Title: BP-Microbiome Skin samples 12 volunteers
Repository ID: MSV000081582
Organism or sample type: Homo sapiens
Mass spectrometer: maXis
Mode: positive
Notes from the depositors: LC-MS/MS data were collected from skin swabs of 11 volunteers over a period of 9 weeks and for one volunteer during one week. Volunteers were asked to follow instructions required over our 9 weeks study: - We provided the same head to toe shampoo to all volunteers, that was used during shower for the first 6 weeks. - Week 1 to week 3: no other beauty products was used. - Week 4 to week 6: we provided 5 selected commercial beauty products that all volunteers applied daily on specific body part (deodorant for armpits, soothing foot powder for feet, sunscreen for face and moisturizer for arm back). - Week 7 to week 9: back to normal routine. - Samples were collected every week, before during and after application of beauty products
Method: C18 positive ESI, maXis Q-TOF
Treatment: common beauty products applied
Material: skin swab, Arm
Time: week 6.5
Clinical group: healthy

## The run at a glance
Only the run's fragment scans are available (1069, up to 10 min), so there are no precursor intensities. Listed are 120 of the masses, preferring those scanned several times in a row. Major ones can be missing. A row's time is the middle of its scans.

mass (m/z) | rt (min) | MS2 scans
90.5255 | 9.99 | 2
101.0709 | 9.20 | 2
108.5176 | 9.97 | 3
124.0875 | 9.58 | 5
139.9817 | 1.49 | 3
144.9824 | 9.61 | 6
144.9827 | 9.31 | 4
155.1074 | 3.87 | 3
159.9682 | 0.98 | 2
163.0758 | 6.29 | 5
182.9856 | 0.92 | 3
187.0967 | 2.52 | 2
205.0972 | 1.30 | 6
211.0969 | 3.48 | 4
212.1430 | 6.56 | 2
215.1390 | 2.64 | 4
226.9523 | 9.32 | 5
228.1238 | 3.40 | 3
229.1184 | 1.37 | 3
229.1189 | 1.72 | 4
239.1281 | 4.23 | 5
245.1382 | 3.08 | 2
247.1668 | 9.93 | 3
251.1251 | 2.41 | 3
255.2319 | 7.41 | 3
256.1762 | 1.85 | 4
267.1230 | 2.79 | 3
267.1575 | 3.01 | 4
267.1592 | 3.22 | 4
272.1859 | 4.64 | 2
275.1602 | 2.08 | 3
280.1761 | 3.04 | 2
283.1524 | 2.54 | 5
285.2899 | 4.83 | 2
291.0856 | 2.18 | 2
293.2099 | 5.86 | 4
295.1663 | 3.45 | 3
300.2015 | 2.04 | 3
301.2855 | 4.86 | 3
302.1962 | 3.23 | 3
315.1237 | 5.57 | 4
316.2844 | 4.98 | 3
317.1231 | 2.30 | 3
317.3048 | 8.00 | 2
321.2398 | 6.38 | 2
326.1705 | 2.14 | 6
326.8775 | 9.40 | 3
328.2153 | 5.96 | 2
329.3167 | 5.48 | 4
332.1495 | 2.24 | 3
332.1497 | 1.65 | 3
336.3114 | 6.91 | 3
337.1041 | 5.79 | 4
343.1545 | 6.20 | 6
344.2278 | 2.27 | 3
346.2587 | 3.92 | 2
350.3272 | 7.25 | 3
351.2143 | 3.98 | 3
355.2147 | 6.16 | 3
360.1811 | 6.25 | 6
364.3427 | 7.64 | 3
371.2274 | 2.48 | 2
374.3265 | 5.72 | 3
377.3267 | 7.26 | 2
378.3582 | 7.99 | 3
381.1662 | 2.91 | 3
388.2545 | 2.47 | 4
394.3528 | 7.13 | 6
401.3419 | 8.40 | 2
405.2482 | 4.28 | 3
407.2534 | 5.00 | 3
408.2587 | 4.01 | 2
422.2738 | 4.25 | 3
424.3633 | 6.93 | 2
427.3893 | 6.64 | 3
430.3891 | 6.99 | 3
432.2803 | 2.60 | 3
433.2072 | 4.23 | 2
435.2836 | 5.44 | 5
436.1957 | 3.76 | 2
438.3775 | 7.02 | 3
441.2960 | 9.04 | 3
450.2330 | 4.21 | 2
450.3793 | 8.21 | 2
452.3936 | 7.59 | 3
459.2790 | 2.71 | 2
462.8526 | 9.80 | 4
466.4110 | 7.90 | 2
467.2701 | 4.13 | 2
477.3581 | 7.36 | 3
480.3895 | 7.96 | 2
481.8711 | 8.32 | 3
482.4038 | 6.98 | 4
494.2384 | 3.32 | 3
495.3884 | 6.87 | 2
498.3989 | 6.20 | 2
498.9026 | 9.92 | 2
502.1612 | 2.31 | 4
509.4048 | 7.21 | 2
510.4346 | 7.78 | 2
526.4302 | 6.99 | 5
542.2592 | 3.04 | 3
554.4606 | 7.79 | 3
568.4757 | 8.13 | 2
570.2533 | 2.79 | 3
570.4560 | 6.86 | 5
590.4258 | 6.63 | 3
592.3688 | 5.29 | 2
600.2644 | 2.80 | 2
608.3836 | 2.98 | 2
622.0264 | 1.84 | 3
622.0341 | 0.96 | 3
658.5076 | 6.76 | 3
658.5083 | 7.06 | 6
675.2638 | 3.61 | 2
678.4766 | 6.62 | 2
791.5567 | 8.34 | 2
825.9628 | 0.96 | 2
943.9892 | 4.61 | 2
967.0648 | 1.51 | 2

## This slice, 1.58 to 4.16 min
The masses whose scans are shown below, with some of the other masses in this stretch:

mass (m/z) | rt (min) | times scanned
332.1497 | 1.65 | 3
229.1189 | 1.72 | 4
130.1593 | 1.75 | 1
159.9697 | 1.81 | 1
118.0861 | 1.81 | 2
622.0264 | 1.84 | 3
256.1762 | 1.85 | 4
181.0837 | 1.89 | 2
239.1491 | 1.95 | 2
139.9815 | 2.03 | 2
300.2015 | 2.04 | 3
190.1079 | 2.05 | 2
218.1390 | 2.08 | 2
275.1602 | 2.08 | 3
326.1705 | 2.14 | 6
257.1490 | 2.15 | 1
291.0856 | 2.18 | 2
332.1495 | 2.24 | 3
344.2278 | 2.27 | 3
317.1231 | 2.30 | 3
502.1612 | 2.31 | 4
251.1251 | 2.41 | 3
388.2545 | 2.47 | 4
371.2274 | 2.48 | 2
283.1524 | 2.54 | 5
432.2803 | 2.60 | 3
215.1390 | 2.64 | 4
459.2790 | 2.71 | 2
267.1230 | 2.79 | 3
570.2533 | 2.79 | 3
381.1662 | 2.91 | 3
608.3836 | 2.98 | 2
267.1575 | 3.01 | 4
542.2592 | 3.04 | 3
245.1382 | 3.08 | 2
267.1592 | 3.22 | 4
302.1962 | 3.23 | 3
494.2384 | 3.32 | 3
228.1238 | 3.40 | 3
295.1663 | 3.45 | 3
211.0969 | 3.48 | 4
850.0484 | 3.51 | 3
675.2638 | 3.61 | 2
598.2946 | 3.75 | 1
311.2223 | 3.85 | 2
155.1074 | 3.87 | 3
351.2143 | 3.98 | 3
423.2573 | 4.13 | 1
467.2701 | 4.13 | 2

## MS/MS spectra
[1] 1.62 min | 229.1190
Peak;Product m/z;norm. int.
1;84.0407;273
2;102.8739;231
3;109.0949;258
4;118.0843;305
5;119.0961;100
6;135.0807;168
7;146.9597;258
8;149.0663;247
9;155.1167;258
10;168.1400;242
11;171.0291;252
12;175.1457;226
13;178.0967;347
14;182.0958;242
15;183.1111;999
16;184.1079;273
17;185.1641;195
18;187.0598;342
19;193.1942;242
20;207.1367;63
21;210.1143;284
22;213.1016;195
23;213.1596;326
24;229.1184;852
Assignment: Composition C10H17N2O4+; not identified further. A better scan would help confirm this.

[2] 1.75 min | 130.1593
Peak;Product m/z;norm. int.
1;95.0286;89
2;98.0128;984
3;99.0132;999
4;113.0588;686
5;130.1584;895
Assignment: Ion formula probably C8H20N+. Much of the strong signal is not assigned to this ion.

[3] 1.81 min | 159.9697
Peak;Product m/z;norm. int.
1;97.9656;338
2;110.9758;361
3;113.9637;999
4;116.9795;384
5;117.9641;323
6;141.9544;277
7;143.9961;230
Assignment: Ion formula probably C4H2NO4S+. A better scan would help confirm this.

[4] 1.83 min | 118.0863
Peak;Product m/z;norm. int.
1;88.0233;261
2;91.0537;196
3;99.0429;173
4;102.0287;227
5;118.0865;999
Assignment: Ion formula probably C5H12NO2+.

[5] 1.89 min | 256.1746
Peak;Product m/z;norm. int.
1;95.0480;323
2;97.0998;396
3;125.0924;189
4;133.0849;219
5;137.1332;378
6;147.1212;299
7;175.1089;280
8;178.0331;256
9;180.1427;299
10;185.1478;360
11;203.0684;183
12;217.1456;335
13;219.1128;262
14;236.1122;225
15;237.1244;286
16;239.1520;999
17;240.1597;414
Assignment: Composition C10H26NO6+; not identified further. A better scan would help confirm this.

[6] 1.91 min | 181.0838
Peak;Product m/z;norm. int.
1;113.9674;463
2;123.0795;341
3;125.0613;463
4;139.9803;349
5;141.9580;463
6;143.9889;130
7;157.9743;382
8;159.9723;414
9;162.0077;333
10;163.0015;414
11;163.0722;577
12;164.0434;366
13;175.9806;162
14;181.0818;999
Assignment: Ion formula probably C8H14NaO3+. This ion alone may not settle the call. Much of the strong signal is not assigned to this ion.

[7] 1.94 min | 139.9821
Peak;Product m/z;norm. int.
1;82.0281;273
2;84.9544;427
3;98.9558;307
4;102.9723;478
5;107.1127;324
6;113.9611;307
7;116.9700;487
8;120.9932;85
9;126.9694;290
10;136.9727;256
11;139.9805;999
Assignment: Reads as inorganic or metal-containing ion. A better scan would help confirm this.

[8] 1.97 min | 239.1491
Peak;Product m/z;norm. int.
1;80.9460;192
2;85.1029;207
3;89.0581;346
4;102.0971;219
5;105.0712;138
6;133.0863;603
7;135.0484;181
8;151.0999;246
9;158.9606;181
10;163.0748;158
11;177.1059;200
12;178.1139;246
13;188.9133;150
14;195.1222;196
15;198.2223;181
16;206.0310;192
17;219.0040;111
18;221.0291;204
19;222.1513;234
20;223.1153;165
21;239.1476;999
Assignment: Composition C10H23O6+; not identified further. A better scan would help confirm this. Much of the strong signal is not assigned to this ion.

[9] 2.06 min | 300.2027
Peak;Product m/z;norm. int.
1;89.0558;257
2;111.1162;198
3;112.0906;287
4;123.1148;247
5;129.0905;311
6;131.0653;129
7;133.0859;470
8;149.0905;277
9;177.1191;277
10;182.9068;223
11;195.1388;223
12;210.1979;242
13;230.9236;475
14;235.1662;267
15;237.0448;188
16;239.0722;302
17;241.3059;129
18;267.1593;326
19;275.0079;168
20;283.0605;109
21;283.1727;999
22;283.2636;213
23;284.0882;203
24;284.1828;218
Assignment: Composition C12H30NO7+; not identified further. A better scan would help confirm this. Much of the strong signal is not assigned to this ion.

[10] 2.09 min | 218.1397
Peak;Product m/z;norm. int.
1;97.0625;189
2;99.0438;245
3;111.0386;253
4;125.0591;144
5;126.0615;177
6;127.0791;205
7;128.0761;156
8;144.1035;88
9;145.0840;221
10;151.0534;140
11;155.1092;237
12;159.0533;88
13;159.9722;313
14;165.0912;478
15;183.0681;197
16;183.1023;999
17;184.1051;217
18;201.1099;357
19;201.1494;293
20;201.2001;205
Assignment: Ion formula probably C10H20NO4+.

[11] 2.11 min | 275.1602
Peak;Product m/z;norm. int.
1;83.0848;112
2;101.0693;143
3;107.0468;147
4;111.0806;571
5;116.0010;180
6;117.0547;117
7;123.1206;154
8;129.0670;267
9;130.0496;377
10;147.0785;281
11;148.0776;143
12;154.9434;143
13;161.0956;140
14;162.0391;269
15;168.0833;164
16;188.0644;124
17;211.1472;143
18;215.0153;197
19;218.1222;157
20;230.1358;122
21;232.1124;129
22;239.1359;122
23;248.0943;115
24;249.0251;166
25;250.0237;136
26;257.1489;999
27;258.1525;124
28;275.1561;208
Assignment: Ion formula probably C12H23N2O5+.

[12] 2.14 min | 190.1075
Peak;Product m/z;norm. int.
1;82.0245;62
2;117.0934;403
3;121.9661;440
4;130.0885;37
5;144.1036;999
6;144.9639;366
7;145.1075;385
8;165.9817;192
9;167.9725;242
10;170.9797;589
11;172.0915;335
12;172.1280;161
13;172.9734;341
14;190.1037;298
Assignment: Composition C8H16NO4+; not identified further. A better scan would help confirm this. Much of the strong signal is not assigned to this ion.

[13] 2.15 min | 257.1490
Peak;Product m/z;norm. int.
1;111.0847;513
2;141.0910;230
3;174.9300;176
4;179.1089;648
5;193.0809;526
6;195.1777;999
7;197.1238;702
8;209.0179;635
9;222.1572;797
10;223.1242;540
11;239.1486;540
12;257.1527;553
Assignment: Composition C12H21N2O4+; not identified further. A better scan would help confirm this. Much of the strong signal is not assigned to this ion.

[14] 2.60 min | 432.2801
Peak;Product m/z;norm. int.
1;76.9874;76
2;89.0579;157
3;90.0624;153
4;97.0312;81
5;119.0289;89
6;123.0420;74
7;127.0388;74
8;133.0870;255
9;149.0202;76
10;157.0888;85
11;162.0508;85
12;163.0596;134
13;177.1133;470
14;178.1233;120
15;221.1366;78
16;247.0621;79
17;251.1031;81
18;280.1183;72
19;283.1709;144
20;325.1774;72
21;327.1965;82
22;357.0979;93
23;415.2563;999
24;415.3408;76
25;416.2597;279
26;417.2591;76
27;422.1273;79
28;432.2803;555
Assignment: Composition C18H42NO10+; not identified further. This ion alone may not settle the call.
Peak assignments:
- m/z 127.0388 C6H7O3+
- m/z 133.0870 C6H13O3+
- m/z 163.0596 C6H11O5+
- m/z 177.1133 C8H17O4+
- m/z 178.1233 C11H16NO+
- m/z 221.1366 C10H21O5+
- m/z 415.2563 C18H39O10+ (NH3 lost)
- m/z 432.2803 C18H42NO10+ precursor

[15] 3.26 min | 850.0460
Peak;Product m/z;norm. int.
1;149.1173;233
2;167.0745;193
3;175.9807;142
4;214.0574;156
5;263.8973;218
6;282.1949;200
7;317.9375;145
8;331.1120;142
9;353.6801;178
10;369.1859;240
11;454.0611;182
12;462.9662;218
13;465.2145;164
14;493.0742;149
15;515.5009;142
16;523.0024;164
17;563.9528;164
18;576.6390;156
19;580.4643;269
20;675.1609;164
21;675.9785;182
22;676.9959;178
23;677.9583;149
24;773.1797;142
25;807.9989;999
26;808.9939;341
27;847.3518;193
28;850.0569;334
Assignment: Neutral losses: C3H6 to 807.9989. By mass alone: 149.1173 C7H17O3+.

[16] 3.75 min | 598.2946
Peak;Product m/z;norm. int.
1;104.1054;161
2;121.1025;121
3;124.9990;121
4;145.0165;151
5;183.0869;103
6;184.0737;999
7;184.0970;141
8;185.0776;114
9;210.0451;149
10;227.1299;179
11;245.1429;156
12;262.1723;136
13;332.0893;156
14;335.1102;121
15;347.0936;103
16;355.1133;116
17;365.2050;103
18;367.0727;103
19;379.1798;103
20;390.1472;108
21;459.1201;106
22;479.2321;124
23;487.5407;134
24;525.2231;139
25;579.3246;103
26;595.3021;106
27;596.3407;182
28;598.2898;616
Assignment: By mass alone: 121.1025 C9H13+, 104.1054 C5H14NO+. Commonly read as 104.1054 (choline), though other structures fit.

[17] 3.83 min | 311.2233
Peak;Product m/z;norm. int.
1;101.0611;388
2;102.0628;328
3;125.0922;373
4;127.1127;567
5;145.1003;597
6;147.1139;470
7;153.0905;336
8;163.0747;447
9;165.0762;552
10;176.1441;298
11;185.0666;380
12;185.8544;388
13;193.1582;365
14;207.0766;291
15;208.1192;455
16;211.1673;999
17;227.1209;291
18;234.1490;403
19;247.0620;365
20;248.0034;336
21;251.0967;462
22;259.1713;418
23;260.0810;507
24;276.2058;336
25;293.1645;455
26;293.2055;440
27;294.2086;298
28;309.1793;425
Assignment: Composition C18H31O4+; not identified further. A better scan would help confirm this. Much of the strong signal is not assigned to this ion.

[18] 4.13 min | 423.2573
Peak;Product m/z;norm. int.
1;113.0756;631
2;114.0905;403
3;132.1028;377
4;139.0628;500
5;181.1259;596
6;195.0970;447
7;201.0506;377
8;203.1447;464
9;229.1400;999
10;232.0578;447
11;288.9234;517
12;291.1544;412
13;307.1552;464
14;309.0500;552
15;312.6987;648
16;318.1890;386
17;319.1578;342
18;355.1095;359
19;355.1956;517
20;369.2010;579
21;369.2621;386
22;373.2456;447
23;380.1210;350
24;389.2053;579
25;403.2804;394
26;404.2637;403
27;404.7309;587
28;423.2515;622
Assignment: Neutral losses: C5H8 to 355.1956. By mass alone: 132.1028 C6H14NO2+.

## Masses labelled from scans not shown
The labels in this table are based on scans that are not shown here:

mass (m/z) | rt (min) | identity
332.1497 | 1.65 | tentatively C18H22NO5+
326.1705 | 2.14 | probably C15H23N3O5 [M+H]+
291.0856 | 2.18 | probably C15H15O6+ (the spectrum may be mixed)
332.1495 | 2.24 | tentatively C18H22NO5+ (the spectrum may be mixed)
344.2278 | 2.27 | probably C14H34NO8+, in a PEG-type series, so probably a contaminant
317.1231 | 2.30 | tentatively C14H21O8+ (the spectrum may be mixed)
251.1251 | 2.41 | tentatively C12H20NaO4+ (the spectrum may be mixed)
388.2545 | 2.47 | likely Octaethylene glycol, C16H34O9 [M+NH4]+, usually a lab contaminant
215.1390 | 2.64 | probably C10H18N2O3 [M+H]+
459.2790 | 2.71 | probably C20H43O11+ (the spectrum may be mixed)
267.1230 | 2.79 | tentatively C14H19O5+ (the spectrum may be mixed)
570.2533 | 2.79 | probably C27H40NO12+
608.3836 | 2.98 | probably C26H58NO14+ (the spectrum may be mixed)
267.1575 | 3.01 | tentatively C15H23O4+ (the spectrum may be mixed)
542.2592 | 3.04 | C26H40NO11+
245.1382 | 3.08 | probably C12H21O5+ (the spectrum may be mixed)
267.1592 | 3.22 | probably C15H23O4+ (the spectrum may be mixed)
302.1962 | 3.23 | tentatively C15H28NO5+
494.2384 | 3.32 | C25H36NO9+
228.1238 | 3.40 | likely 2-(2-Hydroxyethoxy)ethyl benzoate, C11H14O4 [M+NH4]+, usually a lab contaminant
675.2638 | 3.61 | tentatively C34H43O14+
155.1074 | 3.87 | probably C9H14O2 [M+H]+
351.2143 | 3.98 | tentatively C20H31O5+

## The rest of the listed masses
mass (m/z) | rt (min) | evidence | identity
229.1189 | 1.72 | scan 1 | probably C10H17N2O4+
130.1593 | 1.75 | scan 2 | tentatively C8H20N+ (the spectrum may be mixed)
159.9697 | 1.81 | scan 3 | tentatively C4H2NO4S+
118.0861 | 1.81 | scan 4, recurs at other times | tentatively C5H12NO2+ (perhaps background, or a peak's tail)
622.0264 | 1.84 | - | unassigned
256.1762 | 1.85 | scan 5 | probably C10H26NO6+, in a PEG-type series, so probably a contaminant
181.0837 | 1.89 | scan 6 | tentatively C8H14NaO3+ (the spectrum may be mixed)
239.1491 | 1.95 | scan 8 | probably C10H23O6+ (the spectrum may be mixed)
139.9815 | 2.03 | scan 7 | probably an inorganic or metal-containing ion
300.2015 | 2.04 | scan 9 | probably C12H30NO7+ (the spectrum may be mixed), in a PEG-type series, so probably a contaminant
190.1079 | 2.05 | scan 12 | probably C8H16NO4+ (the spectrum may be mixed)
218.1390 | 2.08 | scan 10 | tentatively C10H20NO4+
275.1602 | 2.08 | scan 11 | tentatively C12H23N2O5+
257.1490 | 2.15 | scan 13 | probably C12H21N2O4+ (the spectrum may be mixed)
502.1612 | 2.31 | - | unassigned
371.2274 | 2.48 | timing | probably [M+H]+ of the molecule that gives 388.2545 (likely Octaethylene glycol), usually a lab contaminant
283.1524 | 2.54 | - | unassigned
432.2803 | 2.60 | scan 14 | probably C18H42NO10+, in a PEG-type series, so probably a contaminant
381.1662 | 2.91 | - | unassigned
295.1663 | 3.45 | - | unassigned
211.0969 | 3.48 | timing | probably [M+H]+ of the molecule that gives 228.1238 (likely 2-(2-Hydroxyethoxy)ethyl benzoate), usually a lab contaminant
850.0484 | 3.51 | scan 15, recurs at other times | unassigned (perhaps background, or a peak's tail)
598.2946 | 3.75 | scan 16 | unassigned
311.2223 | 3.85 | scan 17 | probably C18H31O4+ (the spectrum may be mixed)
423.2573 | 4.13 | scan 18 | unassigned
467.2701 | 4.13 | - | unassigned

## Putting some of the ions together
- At 2.47 min, 2 masses probably come from one molecule, likely Octaethylene glycol (C16H34O9), usually a lab contaminant: 388.2545 [M+NH4]+ and 371.2274 [M+H]+.
- At 3.40 min, 2 masses probably come from one molecule, likely 2-(2-Hydroxyethoxy)ethyl benzoate (C11H14O4), usually a lab contaminant: 228.1238 [M+NH4]+ and 211.0969 [M+H]+.